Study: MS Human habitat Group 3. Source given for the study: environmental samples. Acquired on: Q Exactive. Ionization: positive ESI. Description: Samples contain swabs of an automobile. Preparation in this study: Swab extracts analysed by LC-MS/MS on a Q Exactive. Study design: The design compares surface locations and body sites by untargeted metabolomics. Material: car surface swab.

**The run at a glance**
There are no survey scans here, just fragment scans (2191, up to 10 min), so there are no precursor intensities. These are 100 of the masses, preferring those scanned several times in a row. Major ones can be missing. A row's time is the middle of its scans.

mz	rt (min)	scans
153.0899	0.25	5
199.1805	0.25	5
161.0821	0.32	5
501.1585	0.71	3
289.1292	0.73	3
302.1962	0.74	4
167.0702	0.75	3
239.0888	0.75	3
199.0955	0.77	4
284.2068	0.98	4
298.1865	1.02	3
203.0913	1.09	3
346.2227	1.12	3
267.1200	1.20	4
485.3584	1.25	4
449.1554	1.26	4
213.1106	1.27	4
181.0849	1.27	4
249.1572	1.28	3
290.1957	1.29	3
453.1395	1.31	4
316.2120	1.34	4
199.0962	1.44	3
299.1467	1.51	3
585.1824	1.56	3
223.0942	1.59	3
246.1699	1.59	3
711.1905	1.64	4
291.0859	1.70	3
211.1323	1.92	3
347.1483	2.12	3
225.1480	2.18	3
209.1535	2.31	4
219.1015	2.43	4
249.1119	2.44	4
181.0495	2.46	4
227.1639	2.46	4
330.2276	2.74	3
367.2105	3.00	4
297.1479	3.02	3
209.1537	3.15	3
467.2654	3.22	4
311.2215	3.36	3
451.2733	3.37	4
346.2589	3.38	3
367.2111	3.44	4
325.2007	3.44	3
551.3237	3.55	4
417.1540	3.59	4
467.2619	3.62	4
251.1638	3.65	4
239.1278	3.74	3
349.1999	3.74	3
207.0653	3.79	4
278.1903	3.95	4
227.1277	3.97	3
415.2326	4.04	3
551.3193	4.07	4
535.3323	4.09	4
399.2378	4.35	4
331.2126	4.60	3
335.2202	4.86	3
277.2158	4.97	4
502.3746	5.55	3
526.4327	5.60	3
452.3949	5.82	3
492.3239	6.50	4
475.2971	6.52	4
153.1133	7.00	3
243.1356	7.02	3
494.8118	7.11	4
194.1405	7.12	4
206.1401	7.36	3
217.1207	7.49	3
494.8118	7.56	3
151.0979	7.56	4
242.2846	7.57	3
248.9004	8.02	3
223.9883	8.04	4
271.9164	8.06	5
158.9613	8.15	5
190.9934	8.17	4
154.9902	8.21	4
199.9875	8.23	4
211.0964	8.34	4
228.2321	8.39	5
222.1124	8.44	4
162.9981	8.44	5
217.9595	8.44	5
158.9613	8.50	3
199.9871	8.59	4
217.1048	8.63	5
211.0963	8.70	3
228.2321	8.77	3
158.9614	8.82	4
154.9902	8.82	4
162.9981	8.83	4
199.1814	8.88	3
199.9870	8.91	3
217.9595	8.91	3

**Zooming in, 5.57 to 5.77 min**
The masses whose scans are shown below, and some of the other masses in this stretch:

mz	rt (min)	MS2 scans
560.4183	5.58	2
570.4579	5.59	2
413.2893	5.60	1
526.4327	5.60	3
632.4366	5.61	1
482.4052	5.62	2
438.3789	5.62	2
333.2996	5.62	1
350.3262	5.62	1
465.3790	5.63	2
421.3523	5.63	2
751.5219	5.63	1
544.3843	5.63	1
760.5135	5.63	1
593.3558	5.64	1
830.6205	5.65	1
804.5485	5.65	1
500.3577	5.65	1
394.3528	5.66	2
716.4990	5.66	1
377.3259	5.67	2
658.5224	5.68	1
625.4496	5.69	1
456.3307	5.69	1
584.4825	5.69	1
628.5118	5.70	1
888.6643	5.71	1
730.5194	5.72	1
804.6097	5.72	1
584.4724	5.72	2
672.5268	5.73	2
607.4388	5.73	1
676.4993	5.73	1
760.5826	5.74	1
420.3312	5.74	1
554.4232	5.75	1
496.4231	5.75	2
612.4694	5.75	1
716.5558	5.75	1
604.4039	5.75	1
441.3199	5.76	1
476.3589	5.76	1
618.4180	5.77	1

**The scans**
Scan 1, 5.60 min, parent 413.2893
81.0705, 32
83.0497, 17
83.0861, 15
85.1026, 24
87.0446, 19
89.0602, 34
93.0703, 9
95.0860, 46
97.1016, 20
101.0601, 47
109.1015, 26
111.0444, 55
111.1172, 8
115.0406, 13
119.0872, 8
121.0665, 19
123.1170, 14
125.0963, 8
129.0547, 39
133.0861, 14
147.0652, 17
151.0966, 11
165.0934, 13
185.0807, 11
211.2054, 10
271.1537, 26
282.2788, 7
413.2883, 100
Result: Best ion formula, uncertain: C23H41O6+.
Peaks:
81.0705 = C6H9+
83.0497 = C5H7O+
83.0861 = C6H11+
87.0446 = C4H7O2+
93.0703 = C7H9+
95.0860 = C7H11+
97.1016 = C7H13+
101.0601 = C5H9O2+
109.1015 = C8H13+
111.0444 = C6H7O2+
111.1172 = C8H15+
123.1170 = C9H15+
129.0547 = C6H9O3+
147.0652 = C6H11O4+
151.0966 = C6H15O4+
185.0807 = C9H13O4+
211.2054 = C14H27O+
271.1537 = C14H23O5+
413.2883 = C23H41O6+ precursor

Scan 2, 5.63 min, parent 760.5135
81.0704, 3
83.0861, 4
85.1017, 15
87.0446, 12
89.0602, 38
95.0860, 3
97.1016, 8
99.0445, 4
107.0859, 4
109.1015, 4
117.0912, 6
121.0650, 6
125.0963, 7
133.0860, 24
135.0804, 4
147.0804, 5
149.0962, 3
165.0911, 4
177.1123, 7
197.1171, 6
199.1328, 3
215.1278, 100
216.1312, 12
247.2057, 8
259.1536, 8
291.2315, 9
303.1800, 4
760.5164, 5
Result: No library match. No formula scored well. Low-mass fragments fit 133.0860 C6H13O3+, 121.0650 C8H9O+, 117.0912 C6H13O2+, 97.1016 C7H13+, 89.0602 C4H9O2+, 87.0446 C4H7O2+, 85.1017 C6H13+. Commonly read as 133.0860 (polyethylene glycol unit), 89.0602 (polyethylene glycol unit), though other structures fit.

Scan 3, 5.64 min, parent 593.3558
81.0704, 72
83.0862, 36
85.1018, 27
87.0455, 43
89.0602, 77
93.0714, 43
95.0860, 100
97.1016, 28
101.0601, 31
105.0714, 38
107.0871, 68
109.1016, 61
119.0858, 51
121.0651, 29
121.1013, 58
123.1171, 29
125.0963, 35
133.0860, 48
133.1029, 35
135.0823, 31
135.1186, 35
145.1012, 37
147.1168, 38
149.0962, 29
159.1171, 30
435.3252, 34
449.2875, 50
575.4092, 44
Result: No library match. No formula scored well. Low-mass fragments fit 159.1171 C12H15+, 147.1168 C11H15+, 145.1012 C11H13+, 133.0860 C6H13O3+, 123.1171 C9H15+, 121.0651 C8H9O+, 119.0858 C9H11+, 109.1016 C8H13+, 101.0601 C5H9O2+, 97.1016 C7H13+, 95.0860 C7H11+, 89.0602 C4H9O2+, 85.1018 C6H13+, 83.0862 C6H11+, 81.0704 C6H9+. Commonly read as 133.0860 (polyethylene glycol unit), 89.0602 (polyethylene glycol unit), though other structures fit.

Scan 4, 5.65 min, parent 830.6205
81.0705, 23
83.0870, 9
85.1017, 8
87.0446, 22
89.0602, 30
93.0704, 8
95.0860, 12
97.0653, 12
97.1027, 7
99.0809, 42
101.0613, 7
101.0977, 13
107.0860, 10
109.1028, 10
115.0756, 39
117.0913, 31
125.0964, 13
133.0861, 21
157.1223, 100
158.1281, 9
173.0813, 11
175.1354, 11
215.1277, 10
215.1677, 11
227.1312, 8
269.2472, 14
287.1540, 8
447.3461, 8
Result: Best ion formula, uncertain: C42H88NO14+. This ion alone may not settle the call. (p = 0.66).
Peaks:
81.0705 = C6H9+
85.1017 = C6H13+
87.0446 = C4H7O2+
89.0602 = C4H9O2+
93.0704 = C7H9+
95.0860 = C7H11+
97.0653 = C6H9O+
99.0809 = C6H11O+
107.0860 = C8H11+
115.0756 = C6H11O2+
117.0913 = C6H13O2+
133.0861 = C6H13O3+
157.1223 = C9H17O2+
173.0813 = C8H13O4+
175.1354 = C12H17N+•
215.1277 = C11H19O4+
215.1677 = C15H21N+•
269.2472 = C17H33O2+
447.3461 = C28H47O4+

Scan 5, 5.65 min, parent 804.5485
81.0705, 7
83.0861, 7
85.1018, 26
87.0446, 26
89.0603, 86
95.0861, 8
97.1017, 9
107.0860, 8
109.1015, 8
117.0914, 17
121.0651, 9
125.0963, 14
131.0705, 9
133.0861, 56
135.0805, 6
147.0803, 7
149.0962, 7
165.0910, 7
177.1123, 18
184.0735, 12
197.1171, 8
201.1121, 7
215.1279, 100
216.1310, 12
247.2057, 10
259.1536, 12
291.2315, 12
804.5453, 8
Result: Best ion formula, uncertain: C42H78NO13+. (p = 0.54).
Peaks:
81.0705 = C6H9+
83.0861 = C6H11+
85.1018 = C6H13+
87.0446 = C4H7O2+
89.0603 = C4H9O2+
95.0861 = C7H11+
97.1017 = C7H13+
107.0860 = C8H11+
109.1015 = C8H13+
117.0914 = C6H13O2+
121.0651 = C8H9O+
131.0705 = C6H11O3+
133.0861 = C6H13O3+
147.0803 = C10H11O+
165.0910 = C10H13O2+
177.1123 = C8H17O4+
197.1171 = C11H17O3+
201.1121 = C10H17O4+
215.1279 = C11H19O4+
247.2057 = C17H27O+
259.1536 = C13H23O5+
291.2315 = C19H31O2+
804.5453 = C42H78NO13+ precursor
Chance of each structure for C42H74O13 [M+NH4]+:
CCCCCCCCCc1ccc(OCCOCCOCCOCCOCCOCCOCCOCCOCCOC(=O)CCCCCCCC(=O)O)cc1 (in silico) 0.12
none of these 0.88

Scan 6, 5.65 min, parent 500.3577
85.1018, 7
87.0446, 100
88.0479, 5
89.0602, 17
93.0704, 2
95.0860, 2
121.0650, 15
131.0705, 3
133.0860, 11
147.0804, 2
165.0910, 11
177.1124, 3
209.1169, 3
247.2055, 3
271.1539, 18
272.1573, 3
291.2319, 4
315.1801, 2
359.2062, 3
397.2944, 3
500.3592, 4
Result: C27H50NO7+; most likely C27H46O7 as [M+NH4]+. No structure assigned. (p = 0.71).
Peaks:
85.1018 = C6H13+
87.0446 = C4H7O2+
121.0650 = C8H9O+
165.0910 = C10H13O2+
271.1539 = C14H23O5+
291.2319 = C19H31O2+
500.3592 = C27H50NO7+ precursor
Chance of each structure for C27H46O7 [M+NH4]+:
CCCCCCCCCc1ccc(OCCOCCOCCOCCOCCOC(C)=O)cc1 0.23
none of these 0.77

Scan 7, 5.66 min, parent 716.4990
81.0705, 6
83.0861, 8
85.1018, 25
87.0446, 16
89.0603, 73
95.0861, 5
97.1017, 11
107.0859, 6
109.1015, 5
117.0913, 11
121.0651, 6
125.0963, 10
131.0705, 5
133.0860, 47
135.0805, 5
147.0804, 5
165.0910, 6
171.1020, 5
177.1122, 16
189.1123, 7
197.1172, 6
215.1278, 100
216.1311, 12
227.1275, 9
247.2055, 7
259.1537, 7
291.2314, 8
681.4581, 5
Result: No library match. No formula scored well. Low-mass fragments fit 171.1020 C9H15O3+, 133.0860 C6H13O3+, 121.0651 C8H9O+, 117.0913 C6H13O2+, 109.1015 C8H13+, 107.0859 C8H11+, 97.1017 C7H13+, 95.0861 C7H11+, 89.0603 C4H9O2+, 87.0446 C4H7O2+, 85.1018 C6H13+, 83.0861 C6H11+, 81.0705 C6H9+. Commonly read as 133.0860 (polyethylene glycol unit), 89.0603 (polyethylene glycol unit), though other structures fit.

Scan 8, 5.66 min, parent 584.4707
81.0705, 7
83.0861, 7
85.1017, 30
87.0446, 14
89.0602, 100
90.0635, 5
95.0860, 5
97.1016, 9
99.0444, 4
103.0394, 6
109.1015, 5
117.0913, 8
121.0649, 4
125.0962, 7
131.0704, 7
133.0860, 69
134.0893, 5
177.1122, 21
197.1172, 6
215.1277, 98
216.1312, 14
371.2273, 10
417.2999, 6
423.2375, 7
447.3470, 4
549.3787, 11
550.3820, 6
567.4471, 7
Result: C30H66NO9+; most likely C30H62O9 as [M+NH4]+. No structure assigned. A better scan would help confirm this. (p = 0.76).
Peaks:
81.0705 = C6H9+
83.0861 = C6H11+
85.1017 = C6H13+
87.0446 = C4H7O2+
89.0602 = C4H9O2+
95.0860 = C7H11+
97.1016 = C7H13+
99.0444 = C5H7O2+
103.0394 = C4H7O3+
109.1015 = C8H13+
117.0913 = C6H13O2+
121.0649 = C8H9O+
131.0704 = C6H11O3+
133.0860 = C6H13O3+
177.1122 = C8H17O4+
197.1172 = C11H17O3+
215.1277 = C11H19O4+
371.2273 = C16H35O9+
567.4471 = C30H63O9+ (NH3 lost)

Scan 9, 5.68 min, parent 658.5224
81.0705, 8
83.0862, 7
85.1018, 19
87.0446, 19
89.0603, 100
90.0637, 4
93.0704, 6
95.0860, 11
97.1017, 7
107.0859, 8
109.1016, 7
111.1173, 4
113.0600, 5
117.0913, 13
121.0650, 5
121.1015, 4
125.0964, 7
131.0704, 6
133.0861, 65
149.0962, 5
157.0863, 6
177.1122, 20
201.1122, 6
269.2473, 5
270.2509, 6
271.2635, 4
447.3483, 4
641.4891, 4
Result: Best ion formula, uncertain: C37H72NO8+. The call may need more than this one scan. (p = 0.72).
Peaks:
81.0705 = C6H9+
83.0862 = C6H11+
85.1018 = C6H13+
87.0446 = C4H7O2+
93.0704 = C7H9+
95.0860 = C7H11+
97.1017 = C7H13+
107.0859 = C8H11+
109.1016 = C8H13+
111.1173 = C8H15+
113.0600 = C6H9O2+
117.0913 = C6H13O2+
121.0650 = C8H9O+
131.0704 = C6H11O3+
157.0863 = C8H13O3+
201.1122 = C10H17O4+
269.2473 = C17H33O2+
271.2635 = C17H35O2+
Chance of each structure for C37H68O8 [M+NH4]+:
CCCCC(CC)C(=O)OCC(COC(=O)C(CC)CCCC)(COC(=O)C(CC)CCCC)COC(=O)C(CC)CCCC 0.27
CCCC(CCC)C(=O)OCC(COC(=O)C(CCC)CCC)(COC(=O)C(CCC)CCC)COC(=O)C(CCC)CCC 0.08
CC(C)C(C(=O)OCC(COC(=O)C(C(C)C)C(C)C)(COC(=O)C(C(C)C)C(C)C)COC(=O)C(C(C)C)C(C)C)C(C)C 0.03
[3-octanoyloxy-2,2-bis(octanoyloxymethyl)propyl] octanoate, CCCCCCCC(=O)OCC(COC(=O)CCCCCCC)(COC(=O)CCCCCCC)COC(=O)CCCCCCC 0.03
none of these 0.59

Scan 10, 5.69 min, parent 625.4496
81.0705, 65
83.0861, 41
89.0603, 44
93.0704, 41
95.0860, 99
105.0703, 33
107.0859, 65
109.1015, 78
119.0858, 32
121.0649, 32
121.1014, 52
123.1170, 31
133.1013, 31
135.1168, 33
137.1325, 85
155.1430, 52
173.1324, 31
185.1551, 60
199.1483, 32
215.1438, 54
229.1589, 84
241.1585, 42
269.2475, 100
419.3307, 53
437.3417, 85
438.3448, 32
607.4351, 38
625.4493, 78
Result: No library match. No formula scored well. Low-mass fragments fit 173.1324 C13H17+, 155.1430 C10H19O+, 137.1325 C10H17+, 135.1168 C10H15+, 133.1013 C10H13+, 123.1170 C9H15+, 121.0649 C8H9O+, 119.0858 C9H11+, 109.1015 C8H13+, 107.0859 C8H11+, 105.0703 C8H9+, 95.0860 C7H11+, 93.0704 C7H9+, 89.0603 C4H9O2+, 83.0861 C6H11+, 81.0705 C6H9+. Commonly read as 89.0603 (polyethylene glycol unit), though other structures fit.

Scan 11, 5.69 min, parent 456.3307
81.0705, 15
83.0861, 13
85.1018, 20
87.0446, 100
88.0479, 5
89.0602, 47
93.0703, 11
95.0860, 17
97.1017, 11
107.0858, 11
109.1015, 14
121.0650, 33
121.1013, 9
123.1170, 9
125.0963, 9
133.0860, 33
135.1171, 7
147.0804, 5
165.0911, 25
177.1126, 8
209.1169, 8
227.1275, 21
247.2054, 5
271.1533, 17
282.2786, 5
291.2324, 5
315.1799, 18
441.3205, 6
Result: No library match. Ranked ion formulas (unconfirmed): C25H46NO6+ 0.77. Assuming C25H46NO6+: peaks explained: 315.1799 C16H27O6+, 291.2324 C19H31O2+, 282.2786 C18H36NO+, 271.1533 C14H23O5+, 247.2054 C17H27O+, 227.1275 C12H19O4+, 209.1169 C12H17O3+, 165.0911 C10H13O2+, 147.0804 C10H11O+, 135.1171 C10H15+, 123.1170 C9H15+, 121.0650 C8H9O+, 109.1015 C8H13+, 107.0858 C8H11+, 97.1017 C7H13+, 95.0860 C7H11+, 93.0703 C7H9+, 87.0446 C4H7O2+, 85.1018 C6H13+, 83.0861 C6H11+, 81.0705 C6H9+.

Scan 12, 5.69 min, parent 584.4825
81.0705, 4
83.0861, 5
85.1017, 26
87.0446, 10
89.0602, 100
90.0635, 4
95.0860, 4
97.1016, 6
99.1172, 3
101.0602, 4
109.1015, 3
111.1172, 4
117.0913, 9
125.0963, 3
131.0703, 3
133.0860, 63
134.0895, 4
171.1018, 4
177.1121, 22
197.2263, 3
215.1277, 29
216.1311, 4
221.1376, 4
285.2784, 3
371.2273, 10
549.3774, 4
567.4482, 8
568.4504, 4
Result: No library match. No formula scored well. Low-mass fragments fit 133.0860 C6H13O3+, 117.0913 C6H13O2+, 97.1016 C7H13+, 89.0602 C4H9O2+, 87.0446 C4H7O2+, 85.1017 C6H13+. Commonly read as 133.0860 (polyethylene glycol unit), 89.0602 (polyethylene glycol unit), though other structures fit.

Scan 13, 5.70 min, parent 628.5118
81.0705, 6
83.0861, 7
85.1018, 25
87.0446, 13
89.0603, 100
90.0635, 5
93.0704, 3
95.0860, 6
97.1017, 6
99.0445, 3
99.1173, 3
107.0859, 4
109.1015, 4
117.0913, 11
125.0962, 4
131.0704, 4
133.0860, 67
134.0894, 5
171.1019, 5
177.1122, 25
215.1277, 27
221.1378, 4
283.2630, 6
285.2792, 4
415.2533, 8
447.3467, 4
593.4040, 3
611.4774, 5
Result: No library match. No formula scored well. Low-mass fragments fit 133.0860 C6H13O3+, 117.0913 C6H13O2+, 97.1017 C7H13+, 95.0860 C7H11+, 89.0603 C4H9O2+, 87.0446 C4H7O2+, 85.1018 C6H13+, 83.0861 C6H11+, 81.0705 C6H9+. Commonly read as 133.0860 (polyethylene glycol unit), 89.0603 (polyethylene glycol unit), though other structures fit.

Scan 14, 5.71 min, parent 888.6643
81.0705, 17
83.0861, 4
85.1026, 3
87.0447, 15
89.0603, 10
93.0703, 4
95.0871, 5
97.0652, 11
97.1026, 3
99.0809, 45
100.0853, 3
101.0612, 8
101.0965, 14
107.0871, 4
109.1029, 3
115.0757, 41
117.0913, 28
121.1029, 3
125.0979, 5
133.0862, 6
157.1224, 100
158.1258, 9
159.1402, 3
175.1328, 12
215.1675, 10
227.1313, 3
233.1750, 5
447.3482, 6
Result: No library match. No formula scored well. Low-mass fragments fit 157.1224 C9H17O2+, 133.0862 C6H13O3+, 117.0913 C6H13O2+, 115.0757 C6H11O2+, 101.0965 C6H13O+, 99.0809 C6H11O+, 97.0652 C6H9O+, 89.0603 C4H9O2+, 87.0447 C4H7O2+, 81.0705 C6H9+.

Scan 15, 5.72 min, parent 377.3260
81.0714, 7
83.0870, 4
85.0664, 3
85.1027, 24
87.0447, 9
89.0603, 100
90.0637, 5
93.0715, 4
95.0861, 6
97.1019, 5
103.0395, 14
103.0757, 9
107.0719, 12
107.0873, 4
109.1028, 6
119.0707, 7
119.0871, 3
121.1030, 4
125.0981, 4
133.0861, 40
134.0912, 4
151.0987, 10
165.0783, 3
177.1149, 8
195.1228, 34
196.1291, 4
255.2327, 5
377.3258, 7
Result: Tentatively 2-[2-[2-(2-tridecoxyethoxy)ethoxy]ethoxy]ethanol, CCCCCCCCCCCCCOCCOCCOCCOCCO or a related isomer (C21H44O5, [M+H]+). (p = 0.60).
Peaks:
87.0447 = C4H7O2+
95.0861 = C7H11+
97.1019 = C7H13+
103.0395 = C4H7O3+
103.0757 = C5H11O2+
119.0707 = C5H11O3+
195.1228 = C8H19O5+
377.3258 = C21H45O5+ precursor

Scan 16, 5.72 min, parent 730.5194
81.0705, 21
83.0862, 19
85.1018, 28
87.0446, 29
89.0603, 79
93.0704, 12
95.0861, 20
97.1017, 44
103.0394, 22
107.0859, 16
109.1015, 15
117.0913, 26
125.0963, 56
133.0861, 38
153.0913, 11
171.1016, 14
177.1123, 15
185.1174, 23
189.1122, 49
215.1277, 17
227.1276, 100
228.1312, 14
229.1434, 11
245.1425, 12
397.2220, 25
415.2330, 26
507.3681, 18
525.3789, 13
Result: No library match. No formula scored well. Low-mass fragments fit 171.1016 C9H15O3+, 133.0861 C6H13O3+, 117.0913 C6H13O2+, 109.1015 C8H13+, 107.0859 C8H11+, 103.0394 C4H7O3+, 97.1017 C7H13+, 95.0861 C7H11+, 93.0704 C7H9+, 89.0603 C4H9O2+, 87.0446 C4H7O2+, 85.1018 C6H13+, 83.0862 C6H11+, 81.0705 C6H9+. Commonly read as 133.0861 (polyethylene glycol unit), 89.0603 (polyethylene glycol unit), though other structures fit.

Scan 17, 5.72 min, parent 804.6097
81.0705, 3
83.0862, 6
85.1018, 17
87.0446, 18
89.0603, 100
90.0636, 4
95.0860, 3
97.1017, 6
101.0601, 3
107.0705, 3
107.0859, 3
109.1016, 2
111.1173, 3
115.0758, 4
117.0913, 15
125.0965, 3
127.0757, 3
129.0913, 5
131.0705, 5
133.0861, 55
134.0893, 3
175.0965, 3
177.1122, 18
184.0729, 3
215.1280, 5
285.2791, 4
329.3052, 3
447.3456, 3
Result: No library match. No formula scored well. Low-mass fragments fit 133.0861 C6H13O3+, 131.0705 C6H11O3+, 117.0913 C6H13O2+, 97.1017 C7H13+, 89.0603 C4H9O2+, 87.0446 C4H7O2+, 85.1018 C6H13+, 83.0862 C6H11+. Commonly read as 133.0861 (polyethylene glycol unit), 89.0603 (polyethylene glycol unit), though other structures fit.

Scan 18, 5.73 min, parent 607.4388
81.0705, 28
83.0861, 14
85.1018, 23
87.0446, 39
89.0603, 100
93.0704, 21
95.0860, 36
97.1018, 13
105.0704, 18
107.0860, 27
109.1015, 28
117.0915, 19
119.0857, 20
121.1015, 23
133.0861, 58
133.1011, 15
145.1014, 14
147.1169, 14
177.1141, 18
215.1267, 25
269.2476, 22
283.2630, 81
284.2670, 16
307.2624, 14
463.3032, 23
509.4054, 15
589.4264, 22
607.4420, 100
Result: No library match. No formula scored well. Low-mass fragments fit 147.1169 C11H15+, 145.1014 C11H13+, 133.1011 C10H13+, 133.0861 C6H13O3+, 119.0857 C9H11+, 117.0915 C6H13O2+, 109.1015 C8H13+, 107.0860 C8H11+, 105.0704 C8H9+, 97.1018 C7H13+, 95.0860 C7H11+, 93.0704 C7H9+, 89.0603 C4H9O2+, 87.0446 C4H7O2+, 85.1018 C6H13+, 83.0861 C6H11+, 81.0705 C6H9+. Commonly read as 133.0861 (polyethylene glycol unit), 89.0603 (polyethylene glycol unit), though other structures fit.

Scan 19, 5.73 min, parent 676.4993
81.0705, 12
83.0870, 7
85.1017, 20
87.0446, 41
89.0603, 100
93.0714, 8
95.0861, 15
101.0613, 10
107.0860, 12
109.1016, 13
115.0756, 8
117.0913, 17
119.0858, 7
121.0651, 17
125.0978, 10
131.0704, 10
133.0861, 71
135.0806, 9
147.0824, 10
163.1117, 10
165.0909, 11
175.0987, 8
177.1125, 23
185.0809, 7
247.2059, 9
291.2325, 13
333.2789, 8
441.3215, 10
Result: Tentatively CCCCCCCCCCCCc1ccc(OCCOCCOCCOCCOCCOCCOCCOCCOCCO)cc1 or a related isomer (C36H66O10, [M+NH4]+). (p = 0.52). Class: Phenol ethers.
Peaks:
81.0705 = C6H9+
85.1017 = C6H13+
87.0446 = C4H7O2+
95.0861 = C7H11+
107.0860 = C8H11+
109.1016 = C8H13+
115.0756 = C6H11O2+
117.0913 = C6H13O2+
119.0858 = C9H11+
121.0651 = C8H9O+
131.0704 = C6H11O3+
163.1117 = C11H15O+
165.0909 = C10H13O2+
185.0809 = C9H13O4+
247.2059 = C17H27O+
291.2325 = C19H31O2+
333.2789 = C22H37O2+
441.3215 = C25H45O6+
Chance of each structure for C36H66O10 [M+NH4]+:
CCCCCCCCCCCCc1ccc(OCCOCCOCCOCCOCCOCCOCCOCCOCCO)cc1 0.30
none of these 0.70

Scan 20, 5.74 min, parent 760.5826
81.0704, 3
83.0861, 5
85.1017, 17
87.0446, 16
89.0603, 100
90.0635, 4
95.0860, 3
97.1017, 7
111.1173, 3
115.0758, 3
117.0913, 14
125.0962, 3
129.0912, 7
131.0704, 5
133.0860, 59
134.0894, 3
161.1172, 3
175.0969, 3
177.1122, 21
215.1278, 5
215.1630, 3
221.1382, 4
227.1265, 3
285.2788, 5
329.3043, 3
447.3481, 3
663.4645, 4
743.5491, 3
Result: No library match. No formula scored well. Low-mass fragments fit 133.0860 C6H13O3+, 131.0704 C6H11O3+, 129.0912 C7H13O2+, 117.0913 C6H13O2+, 97.1017 C7H13+, 89.0603 C4H9O2+, 87.0446 C4H7O2+, 85.1017 C6H13+. Commonly read as 133.0860 (polyethylene glycol unit), 89.0603 (polyethylene glycol unit), though other structures fit.

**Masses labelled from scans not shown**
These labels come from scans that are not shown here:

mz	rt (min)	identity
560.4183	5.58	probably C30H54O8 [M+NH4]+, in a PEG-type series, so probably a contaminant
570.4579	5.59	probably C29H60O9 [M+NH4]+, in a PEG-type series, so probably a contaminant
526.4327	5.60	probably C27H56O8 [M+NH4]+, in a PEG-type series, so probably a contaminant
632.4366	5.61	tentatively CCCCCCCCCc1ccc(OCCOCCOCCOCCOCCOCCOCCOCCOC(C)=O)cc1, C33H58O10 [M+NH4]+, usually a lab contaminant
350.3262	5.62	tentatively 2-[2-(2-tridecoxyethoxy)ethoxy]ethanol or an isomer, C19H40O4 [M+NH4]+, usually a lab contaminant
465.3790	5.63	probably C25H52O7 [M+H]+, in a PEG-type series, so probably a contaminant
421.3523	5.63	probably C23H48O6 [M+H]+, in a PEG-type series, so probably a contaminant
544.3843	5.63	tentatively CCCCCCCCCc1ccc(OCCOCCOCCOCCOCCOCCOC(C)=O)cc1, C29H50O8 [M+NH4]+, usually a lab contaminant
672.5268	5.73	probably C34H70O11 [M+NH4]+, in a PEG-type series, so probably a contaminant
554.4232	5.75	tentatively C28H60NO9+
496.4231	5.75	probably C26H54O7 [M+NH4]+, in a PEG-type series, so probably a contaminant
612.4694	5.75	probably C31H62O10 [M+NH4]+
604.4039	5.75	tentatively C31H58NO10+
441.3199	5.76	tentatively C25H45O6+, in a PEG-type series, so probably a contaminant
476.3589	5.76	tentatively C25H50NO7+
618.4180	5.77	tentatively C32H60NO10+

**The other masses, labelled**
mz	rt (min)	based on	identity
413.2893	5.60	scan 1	tentatively C23H41O6+
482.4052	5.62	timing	probably [M+NH4]+ of the molecule that gives 465.3790 (C25H52O7), in a PEG-type series, so probably a contaminant
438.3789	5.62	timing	probably [M+NH4]+ of the molecule that gives 421.3523 (C23H48O6), in a PEG-type series, so probably a contaminant
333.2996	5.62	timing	probably [M+H]+ of the molecule that gives 350.3262 (tentatively 2-[2-(2-tridecoxyethoxy)ethoxy]ethanol or an isomer), usually a lab contaminant
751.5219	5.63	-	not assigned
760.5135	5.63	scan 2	not assigned
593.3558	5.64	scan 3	not assigned
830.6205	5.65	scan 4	tentatively C42H88NO14+
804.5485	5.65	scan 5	tentatively C42H78NO13+
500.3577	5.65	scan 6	probably C27H46O7 [M+NH4]+, in a PEG-type series, so probably a contaminant
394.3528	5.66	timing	probably [M+NH4]+ of the molecule that gives 377.3259 (C21H44O5), usually a lab contaminant
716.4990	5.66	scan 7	not assigned
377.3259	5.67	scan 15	tentatively 2-[2-[2-(2-tridecoxyethoxy)ethoxy]ethoxy]ethanol or an isomer, C21H44O5 [M+H]+, usually a lab contaminant
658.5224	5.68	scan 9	tentatively C37H72NO8+
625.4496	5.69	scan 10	not assigned
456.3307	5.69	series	probably a PEG-type polymer or detergent, in a series with steps of C2H4O
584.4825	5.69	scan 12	not assigned
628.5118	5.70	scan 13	not assigned
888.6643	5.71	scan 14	not assigned
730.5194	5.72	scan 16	not assigned
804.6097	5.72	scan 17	not assigned
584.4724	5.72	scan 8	probably C30H62O9 [M+NH4]+, in a PEG-type series, so probably a contaminant
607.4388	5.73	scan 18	not assigned
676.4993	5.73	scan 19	tentatively CCCCCCCCCCCCc1ccc(OCCOCCOCCOCCOCCOCCOCCOCCOCCO)cc1 or an isomer, C36H66O10 [M+NH4]+, usually a lab contaminant
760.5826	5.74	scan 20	not assigned
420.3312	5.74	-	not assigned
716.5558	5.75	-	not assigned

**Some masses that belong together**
- At 5.62 min, 2 masses probably come from one molecule, tentatively 2-[2-(2-tridecoxyethoxy)ethoxy]ethanol or an isomer (C19H40O4), usually a lab contaminant: 350.3262 [M+NH4]+ and 333.2996 [M+H]+.
- At 5.63 min, 2 masses probably come from one molecule, C25H52O7, in a PEG-type series, so probably a contaminant: 465.3790 [M+H]+ and 482.4052 [M+NH4]+.
- At 5.63 min, 2 masses probably come from one molecule, C23H48O6, in a PEG-type series, so probably a contaminant: 421.3523 [M+H]+ and 438.3789 [M+NH4]+.
- At 5.67 min, 2 masses probably come from one molecule, tentatively 2-[2-[2-(2-tridecoxyethoxy)ethoxy]ethoxy]ethanol or an isomer (C21H44O5), usually a lab contaminant: 377.3259 [M+H]+ and 394.3528 [M+NH4]+.